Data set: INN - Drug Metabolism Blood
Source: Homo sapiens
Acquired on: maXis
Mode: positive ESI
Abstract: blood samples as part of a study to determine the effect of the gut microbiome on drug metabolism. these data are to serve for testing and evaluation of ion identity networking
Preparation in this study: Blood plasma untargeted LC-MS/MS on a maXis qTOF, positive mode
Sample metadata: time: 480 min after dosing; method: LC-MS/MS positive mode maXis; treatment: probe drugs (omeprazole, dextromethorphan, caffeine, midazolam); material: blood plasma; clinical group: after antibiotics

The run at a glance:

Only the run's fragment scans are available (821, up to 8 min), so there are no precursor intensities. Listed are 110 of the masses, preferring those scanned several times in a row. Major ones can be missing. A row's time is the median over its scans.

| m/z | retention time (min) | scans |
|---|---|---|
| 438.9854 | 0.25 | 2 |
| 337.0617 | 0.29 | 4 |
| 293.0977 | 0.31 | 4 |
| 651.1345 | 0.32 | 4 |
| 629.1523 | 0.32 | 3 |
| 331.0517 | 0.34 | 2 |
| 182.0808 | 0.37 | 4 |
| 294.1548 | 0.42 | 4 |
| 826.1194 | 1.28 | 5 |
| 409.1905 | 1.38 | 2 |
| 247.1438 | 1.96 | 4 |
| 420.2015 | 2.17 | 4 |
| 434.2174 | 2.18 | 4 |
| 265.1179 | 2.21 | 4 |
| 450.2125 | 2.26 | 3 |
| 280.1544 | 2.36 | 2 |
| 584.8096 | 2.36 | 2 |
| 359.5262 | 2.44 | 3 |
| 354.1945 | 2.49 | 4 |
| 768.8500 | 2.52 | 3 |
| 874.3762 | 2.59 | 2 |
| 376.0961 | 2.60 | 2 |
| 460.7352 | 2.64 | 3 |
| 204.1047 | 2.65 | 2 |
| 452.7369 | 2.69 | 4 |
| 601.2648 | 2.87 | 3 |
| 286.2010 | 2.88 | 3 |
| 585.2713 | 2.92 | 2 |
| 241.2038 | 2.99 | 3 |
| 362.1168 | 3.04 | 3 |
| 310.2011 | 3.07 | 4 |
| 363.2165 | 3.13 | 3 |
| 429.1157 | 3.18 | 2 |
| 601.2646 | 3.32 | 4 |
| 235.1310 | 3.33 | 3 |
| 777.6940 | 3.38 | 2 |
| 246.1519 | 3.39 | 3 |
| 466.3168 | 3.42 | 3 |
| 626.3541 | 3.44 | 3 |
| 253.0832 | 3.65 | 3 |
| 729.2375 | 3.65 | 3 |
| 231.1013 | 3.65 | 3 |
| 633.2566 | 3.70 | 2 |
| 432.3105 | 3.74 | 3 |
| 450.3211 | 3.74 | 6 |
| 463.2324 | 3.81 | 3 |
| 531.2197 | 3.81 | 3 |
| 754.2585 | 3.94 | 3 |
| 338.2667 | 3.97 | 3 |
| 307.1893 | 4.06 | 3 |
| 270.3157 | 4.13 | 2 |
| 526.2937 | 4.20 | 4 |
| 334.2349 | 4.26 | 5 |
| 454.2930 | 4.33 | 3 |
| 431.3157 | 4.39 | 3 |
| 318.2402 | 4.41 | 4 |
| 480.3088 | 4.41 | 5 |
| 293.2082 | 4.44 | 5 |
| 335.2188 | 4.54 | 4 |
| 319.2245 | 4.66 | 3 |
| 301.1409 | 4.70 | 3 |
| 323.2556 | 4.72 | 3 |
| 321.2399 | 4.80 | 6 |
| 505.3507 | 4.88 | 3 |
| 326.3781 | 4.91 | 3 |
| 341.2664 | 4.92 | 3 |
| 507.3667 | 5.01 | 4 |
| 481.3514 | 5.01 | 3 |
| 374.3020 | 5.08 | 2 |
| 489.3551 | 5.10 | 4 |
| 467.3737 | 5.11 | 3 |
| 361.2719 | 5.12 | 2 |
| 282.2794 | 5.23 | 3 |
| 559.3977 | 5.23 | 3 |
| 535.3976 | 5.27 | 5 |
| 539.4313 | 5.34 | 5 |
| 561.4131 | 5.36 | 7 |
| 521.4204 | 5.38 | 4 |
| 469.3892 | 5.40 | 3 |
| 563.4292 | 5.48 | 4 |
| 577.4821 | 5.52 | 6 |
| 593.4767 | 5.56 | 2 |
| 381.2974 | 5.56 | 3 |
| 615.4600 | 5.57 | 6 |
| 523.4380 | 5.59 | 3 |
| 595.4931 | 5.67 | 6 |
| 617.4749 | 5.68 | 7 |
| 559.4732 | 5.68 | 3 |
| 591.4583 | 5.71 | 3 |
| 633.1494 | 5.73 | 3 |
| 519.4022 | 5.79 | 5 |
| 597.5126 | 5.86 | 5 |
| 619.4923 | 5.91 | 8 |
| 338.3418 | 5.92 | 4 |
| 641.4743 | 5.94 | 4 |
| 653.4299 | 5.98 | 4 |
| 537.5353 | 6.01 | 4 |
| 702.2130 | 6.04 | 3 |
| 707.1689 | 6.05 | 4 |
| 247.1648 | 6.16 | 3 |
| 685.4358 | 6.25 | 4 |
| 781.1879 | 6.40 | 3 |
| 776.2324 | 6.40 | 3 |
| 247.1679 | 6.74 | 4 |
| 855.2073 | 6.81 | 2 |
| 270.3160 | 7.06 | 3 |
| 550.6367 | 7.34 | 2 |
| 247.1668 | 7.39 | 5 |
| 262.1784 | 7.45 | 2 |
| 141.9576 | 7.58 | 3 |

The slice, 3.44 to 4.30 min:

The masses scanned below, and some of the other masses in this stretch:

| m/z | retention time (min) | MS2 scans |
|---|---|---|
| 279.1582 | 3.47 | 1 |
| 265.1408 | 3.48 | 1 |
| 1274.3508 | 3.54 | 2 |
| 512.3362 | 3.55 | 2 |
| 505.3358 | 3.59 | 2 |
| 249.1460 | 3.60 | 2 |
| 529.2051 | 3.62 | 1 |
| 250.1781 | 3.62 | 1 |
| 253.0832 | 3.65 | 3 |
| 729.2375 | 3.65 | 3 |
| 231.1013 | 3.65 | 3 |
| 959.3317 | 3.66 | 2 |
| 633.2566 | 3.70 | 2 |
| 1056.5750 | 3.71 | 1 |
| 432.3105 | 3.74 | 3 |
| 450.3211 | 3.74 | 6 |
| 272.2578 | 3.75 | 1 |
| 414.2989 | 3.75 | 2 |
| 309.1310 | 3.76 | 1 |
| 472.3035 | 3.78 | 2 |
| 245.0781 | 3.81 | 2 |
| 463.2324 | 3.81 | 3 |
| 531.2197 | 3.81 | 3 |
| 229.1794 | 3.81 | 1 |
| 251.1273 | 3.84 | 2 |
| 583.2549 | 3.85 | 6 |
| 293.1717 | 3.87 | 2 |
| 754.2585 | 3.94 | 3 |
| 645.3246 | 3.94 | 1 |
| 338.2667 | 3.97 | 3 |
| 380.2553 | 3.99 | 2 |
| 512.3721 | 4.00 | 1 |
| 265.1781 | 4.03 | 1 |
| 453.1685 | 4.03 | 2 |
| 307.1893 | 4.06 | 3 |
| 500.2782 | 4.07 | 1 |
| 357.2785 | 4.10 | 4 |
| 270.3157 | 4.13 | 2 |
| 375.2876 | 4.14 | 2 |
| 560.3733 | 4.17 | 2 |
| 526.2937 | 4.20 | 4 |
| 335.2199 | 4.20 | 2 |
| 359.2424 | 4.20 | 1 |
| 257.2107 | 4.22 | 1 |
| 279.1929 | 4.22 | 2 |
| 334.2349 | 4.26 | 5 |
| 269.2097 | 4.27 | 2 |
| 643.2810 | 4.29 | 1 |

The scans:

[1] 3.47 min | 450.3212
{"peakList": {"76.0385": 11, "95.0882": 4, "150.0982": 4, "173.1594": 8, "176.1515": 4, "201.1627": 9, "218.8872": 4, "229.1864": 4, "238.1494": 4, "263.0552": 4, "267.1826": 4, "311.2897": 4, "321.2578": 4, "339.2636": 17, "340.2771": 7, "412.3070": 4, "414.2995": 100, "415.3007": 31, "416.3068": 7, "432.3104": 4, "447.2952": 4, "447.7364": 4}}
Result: C26H44NO5+; most likely C26H43NO5 as [M+H]+. No structure assigned. A better scan would help confirm this.
Peak assignments: 76.0385 = C2H6NO2+; 201.1627 = C15H21+; 321.2578 = C24H33+; 414.2995 = C26H40NO3+ (2 H2O lost)

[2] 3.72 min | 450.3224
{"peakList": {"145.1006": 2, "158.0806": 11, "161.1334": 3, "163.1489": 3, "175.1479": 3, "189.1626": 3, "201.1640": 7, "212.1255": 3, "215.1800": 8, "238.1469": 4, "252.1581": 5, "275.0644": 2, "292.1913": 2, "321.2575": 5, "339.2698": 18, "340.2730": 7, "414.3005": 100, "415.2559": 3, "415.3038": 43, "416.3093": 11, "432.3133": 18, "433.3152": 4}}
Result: [M+H]+ of C26H43NO5; probably glycodeoxycholic acid, CC(CCC(=O)NCC(=O)O)C1CCC2C3CCC4CC(O)CCC4(C)C3CC(O)C12C or a near isomer. A better scan would help confirm this.
Peak assignments: 158.0806 = C7H12NO3+; 201.1640 = C15H21+; 252.1581 = C14H22NO3+; 321.2575 = C24H33+; 414.3005 = C26H40NO3+ (2 H2O lost)
Ranked candidates for C26H43NO5 [M+H]+: 41% glycodeoxycholic acid, CC(CCC(=O)NCC(=O)O)C1CCC2C3CCC4CC(O)CCC4(C)C3CC(O)C12C; 6% Glycoursodeoxycholic acid, CC(CCC(=O)NCC(=O)O)C1CCC2C3C(O)CC4CC(O)CCC4(C)C3CCC12C; 4% Glycohyodeoxycholic acid, CC(CCC(=O)NCC(=O)O)C1CCC2C3CC(O)C4CC(O)CCC4(C)C3CCC12C; 49% other

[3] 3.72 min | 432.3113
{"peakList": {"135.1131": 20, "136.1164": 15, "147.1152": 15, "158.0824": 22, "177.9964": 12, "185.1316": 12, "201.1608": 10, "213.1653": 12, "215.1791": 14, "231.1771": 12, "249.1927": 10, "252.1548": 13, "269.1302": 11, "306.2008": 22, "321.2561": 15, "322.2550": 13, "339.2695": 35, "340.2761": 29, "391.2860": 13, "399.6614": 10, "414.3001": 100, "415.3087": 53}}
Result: Comes out with scan 2, and the two masses fit one molecule, C26H43NO5, as [M+H]+ there and [M+H-H2O]+ here. So this ion is probably C26H42NO4+.

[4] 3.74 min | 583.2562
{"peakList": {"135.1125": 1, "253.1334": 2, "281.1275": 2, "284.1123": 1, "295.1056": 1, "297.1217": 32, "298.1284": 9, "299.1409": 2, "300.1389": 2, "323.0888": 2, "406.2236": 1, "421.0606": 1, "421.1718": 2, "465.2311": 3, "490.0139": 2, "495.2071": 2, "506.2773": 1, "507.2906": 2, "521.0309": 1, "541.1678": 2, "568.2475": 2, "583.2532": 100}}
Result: C33H35N4O6+; most likely C33H34N4O6 as [M+H]+. No structure assigned.
Peak assignments: 135.1125 = C5H15N2O2+; 253.1334 = C16H17N2O+; 281.1275 = C17H17N2O2+; 284.1123 = C13H18NO6+; 295.1056 = C17H15N2O3+; 297.1217 = C17H17N2O3+; 298.1284 = C14H20NO6+; 583.2532 = C33H35N4O6+ precursor
Ranked candidates for C33H34N4O6 [M+H]+: 12% C=CC1=C(C)C(=O)NC1=Cc1[nH]c(Cc2[nH]c3c(c2CCC(=O)O)C(C)C2=C(C=C)C(=O)NC2=C3)c(CCC(=O)O)c1C; 88% other

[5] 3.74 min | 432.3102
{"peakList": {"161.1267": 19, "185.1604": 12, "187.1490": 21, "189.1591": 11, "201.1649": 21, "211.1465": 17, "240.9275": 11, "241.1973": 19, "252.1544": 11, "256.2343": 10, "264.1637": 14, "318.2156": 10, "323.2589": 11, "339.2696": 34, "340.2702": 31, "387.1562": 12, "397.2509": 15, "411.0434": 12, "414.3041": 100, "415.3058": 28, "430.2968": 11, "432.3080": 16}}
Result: Elutes with scan 2, and together they fit one molecule, C26H43NO5, as [M+H]+ there and [M+H-H2O]+ here. The ion is then C26H42NO4+.

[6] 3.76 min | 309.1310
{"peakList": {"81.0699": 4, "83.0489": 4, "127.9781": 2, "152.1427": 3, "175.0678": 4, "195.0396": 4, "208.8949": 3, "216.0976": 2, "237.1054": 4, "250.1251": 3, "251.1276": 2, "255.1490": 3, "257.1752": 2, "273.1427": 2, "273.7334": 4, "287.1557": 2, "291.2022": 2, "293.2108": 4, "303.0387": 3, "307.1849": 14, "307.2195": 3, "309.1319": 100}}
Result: By mass alone: 83.0489 C5H7O+, 81.0699 C6H9+. No confident formula. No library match.

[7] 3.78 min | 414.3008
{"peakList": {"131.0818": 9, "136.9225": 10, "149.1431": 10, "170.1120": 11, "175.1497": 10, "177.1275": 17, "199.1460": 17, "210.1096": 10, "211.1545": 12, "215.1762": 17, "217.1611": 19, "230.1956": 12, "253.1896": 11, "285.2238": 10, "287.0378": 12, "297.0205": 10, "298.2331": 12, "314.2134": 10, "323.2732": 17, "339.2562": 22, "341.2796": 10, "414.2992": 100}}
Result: Ion formula probably C26H40NO3+. Possibly formed in the source.

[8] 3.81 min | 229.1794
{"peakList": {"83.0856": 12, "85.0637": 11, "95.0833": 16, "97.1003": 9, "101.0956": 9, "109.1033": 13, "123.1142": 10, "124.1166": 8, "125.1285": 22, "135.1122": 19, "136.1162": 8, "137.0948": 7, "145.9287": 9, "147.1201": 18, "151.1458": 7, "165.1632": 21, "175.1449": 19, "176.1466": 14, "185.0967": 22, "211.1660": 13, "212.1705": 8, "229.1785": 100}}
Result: C13H25O3+; most likely C13H24O3 as [M+H]+. No structure assigned.

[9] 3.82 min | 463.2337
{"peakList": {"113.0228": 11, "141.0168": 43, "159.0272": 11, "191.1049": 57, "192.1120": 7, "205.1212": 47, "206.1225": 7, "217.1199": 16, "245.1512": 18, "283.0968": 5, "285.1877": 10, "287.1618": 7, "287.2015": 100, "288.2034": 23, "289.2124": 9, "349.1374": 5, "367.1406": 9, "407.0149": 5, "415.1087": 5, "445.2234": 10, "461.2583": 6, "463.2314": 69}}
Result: Ion formula probably C25H35O8+. A better scan would help confirm this.

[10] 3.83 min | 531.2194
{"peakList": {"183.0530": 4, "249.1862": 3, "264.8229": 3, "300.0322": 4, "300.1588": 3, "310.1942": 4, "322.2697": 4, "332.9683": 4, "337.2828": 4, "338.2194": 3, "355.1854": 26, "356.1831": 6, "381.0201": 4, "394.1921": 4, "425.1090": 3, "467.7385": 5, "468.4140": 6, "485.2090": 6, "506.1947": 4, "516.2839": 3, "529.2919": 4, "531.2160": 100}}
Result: Ion formula probably C26H36NaO10+.

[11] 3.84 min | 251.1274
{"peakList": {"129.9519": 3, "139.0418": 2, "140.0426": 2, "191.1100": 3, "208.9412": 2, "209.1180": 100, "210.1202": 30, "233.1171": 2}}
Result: Ion formula C14H19O4+; adduct and structure open. A better scan would help confirm this.

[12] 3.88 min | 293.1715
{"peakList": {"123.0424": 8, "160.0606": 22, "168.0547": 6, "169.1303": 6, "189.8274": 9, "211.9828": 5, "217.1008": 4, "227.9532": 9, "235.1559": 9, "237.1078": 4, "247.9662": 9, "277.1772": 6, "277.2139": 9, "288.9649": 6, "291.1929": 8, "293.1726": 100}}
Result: Neutral losses: C4H8 to 237.1078. No confident formula. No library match.

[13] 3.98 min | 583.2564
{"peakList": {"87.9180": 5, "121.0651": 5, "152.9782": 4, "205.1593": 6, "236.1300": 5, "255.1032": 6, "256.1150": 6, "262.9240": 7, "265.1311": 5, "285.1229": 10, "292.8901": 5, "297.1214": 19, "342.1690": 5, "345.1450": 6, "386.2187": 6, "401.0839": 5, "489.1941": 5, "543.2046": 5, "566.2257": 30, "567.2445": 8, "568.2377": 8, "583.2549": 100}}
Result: Ion formula probably C33H35N4O6+. A better scan would help confirm this.
Peak assignments: 121.0651 = C8H9O+; 236.1300 = C16H16N2+•; 255.1032 = C19H13N+•; 256.1150 = C10H16N4O4+•; 265.1311 = C14H19NO4+•; 285.1229 = C16H17N2O3+; 297.1214 = C17H17N2O3+; 342.1690 = C20H24NO4+; 345.1450 = C21H19N3O2+•; 566.2257 = C33H32N3O6+ (NH3 lost); 583.2549 = C33H35N4O6+ precursor

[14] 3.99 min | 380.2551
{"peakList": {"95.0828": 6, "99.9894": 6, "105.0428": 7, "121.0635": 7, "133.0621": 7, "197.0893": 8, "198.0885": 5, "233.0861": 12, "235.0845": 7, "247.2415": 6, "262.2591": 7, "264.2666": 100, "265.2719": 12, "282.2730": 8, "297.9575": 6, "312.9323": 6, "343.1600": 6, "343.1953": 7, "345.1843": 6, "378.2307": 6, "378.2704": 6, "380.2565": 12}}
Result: Ion formula C18H39NO5P+; adduct and structure open.

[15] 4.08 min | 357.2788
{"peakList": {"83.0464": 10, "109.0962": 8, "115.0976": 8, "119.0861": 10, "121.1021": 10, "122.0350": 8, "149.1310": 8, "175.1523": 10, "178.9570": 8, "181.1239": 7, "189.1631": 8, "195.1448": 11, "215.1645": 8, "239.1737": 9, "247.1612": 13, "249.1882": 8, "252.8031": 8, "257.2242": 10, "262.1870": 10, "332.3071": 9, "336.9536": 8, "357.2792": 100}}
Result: Ion formula probably C24H37O2+. A better scan would help confirm this.

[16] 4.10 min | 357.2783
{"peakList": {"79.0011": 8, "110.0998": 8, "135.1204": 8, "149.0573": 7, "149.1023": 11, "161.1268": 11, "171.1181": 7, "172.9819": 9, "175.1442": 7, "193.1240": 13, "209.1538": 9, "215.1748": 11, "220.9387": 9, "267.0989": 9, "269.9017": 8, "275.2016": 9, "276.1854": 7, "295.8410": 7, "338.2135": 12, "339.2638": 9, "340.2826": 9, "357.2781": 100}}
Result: Ion formula C24H37O2+; adduct and structure open. A better scan would help confirm this.

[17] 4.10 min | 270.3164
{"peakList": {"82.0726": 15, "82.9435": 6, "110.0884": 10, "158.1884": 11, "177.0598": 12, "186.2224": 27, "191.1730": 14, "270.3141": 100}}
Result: Ion formula C18H40N+; adduct and structure open. A better scan would help confirm this.

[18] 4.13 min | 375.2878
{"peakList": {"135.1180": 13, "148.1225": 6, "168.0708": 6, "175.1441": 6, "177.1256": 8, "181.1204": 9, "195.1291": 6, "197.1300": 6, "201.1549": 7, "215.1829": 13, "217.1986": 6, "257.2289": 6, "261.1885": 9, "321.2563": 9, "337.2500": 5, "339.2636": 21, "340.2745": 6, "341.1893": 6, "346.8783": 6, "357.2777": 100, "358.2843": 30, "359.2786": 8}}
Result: Ion formula probably C24H39O3+. Likely class: Steroids and steroid derivatives.
Peak assignments: 321.2563 = C24H33+ (3 H2O lost); 357.2777 = C24H37O2+ (H2O lost); 358.2843 = C24H38O2+•

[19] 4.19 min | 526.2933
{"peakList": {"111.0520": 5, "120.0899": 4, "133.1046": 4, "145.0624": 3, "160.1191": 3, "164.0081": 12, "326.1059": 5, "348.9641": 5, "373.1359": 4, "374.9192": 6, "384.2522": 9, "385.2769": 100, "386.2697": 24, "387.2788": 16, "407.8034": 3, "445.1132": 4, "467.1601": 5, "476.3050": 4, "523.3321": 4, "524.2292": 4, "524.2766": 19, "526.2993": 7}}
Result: Ion formula C27H45NO7P+; adduct and structure open.

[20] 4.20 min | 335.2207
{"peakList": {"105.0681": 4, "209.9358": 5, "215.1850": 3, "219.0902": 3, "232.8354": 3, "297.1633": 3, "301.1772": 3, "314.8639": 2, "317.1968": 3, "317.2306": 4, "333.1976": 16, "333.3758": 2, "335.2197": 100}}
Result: Ion formula probably C18H32NaO4+. A better scan would help confirm this.

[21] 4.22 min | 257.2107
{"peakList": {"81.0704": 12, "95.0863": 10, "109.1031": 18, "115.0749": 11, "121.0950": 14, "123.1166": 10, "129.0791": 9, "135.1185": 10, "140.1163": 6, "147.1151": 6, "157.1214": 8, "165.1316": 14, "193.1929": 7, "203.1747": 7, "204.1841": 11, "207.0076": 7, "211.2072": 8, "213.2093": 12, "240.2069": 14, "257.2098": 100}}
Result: Ion formula probably C15H29O3+.

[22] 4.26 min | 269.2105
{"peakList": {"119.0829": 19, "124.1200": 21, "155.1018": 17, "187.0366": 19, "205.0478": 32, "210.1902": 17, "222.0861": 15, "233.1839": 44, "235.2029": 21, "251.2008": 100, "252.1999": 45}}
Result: Ion formula probably C16H29O3+. Some main peaks are unassigned, so the spectrum may be mixed.

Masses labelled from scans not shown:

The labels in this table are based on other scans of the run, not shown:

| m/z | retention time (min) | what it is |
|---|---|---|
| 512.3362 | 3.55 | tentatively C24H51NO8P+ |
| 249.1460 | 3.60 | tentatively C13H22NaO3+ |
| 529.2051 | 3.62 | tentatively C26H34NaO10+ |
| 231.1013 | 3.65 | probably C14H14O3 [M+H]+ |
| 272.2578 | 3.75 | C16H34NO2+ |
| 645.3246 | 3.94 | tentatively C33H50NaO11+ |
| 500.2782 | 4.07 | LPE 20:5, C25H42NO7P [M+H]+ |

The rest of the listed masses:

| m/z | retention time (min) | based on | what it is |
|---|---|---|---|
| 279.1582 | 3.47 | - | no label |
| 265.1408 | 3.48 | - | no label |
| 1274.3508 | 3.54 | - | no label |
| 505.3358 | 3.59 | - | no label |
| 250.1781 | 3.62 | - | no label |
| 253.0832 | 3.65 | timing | probably [M+Na]+ of the molecule that gives 231.1013 (C14H14O3) |
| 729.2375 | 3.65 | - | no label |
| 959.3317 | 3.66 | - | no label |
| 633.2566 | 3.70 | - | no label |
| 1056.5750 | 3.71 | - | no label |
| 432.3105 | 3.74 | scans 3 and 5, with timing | probably [M+H-H2O]+ of the molecule that gives 450.3211 (likely glycodeoxycholic acid or an isomer) |
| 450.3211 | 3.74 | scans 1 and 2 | likely glycodeoxycholic acid or an isomer, C26H43NO5 [M+H]+ |
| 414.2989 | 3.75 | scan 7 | tentatively C26H40NO3+ |
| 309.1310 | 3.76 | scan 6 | no label |
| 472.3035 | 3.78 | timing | probably [M+Na]+ of the molecule that gives 450.3211 (likely glycodeoxycholic acid or an isomer) |
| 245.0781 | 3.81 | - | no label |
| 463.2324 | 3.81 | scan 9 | tentatively C25H35O8+ |
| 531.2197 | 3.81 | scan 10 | tentatively C26H36NaO10+ |
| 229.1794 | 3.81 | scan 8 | probably C13H24O3 [M+H]+ |
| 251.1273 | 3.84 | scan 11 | probably C14H19O4+ |
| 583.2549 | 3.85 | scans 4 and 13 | probably C33H34N4O6 [M+H]+ |
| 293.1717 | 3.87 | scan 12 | no label |
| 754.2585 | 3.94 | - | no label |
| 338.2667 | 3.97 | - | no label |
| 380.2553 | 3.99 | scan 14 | probably C18H39NO5P+ |
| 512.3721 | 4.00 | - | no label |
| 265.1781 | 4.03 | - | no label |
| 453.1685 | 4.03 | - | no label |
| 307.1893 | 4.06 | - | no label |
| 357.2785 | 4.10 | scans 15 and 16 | tentatively C24H37O2+ |
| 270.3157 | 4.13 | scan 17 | probably C18H40N+ |
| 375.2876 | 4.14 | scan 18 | tentatively C24H39O3+ |
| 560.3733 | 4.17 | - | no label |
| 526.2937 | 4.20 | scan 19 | probably C27H45NO7P+ |
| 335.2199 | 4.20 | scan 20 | tentatively C18H32NaO4+ |
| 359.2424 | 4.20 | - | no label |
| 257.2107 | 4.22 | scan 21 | tentatively C15H29O3+ |
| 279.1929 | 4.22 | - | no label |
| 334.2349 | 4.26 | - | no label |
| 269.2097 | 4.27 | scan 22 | tentatively C16H29O3+ (the spectrum may be mixed) |
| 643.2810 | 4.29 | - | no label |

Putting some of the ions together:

- At 3.65 min, 2 masses probably come from one molecule, C14H14O3: 231.1013 [M+H]+ and 253.0832 [M+Na]+.
- At 3.74 min, 3 masses probably come from one molecule, likely glycodeoxycholic acid or an isomer (C26H43NO5): 450.3211 [M+H]+, 472.3035 [M+Na]+ and 432.3105 [M+H-H2O]+.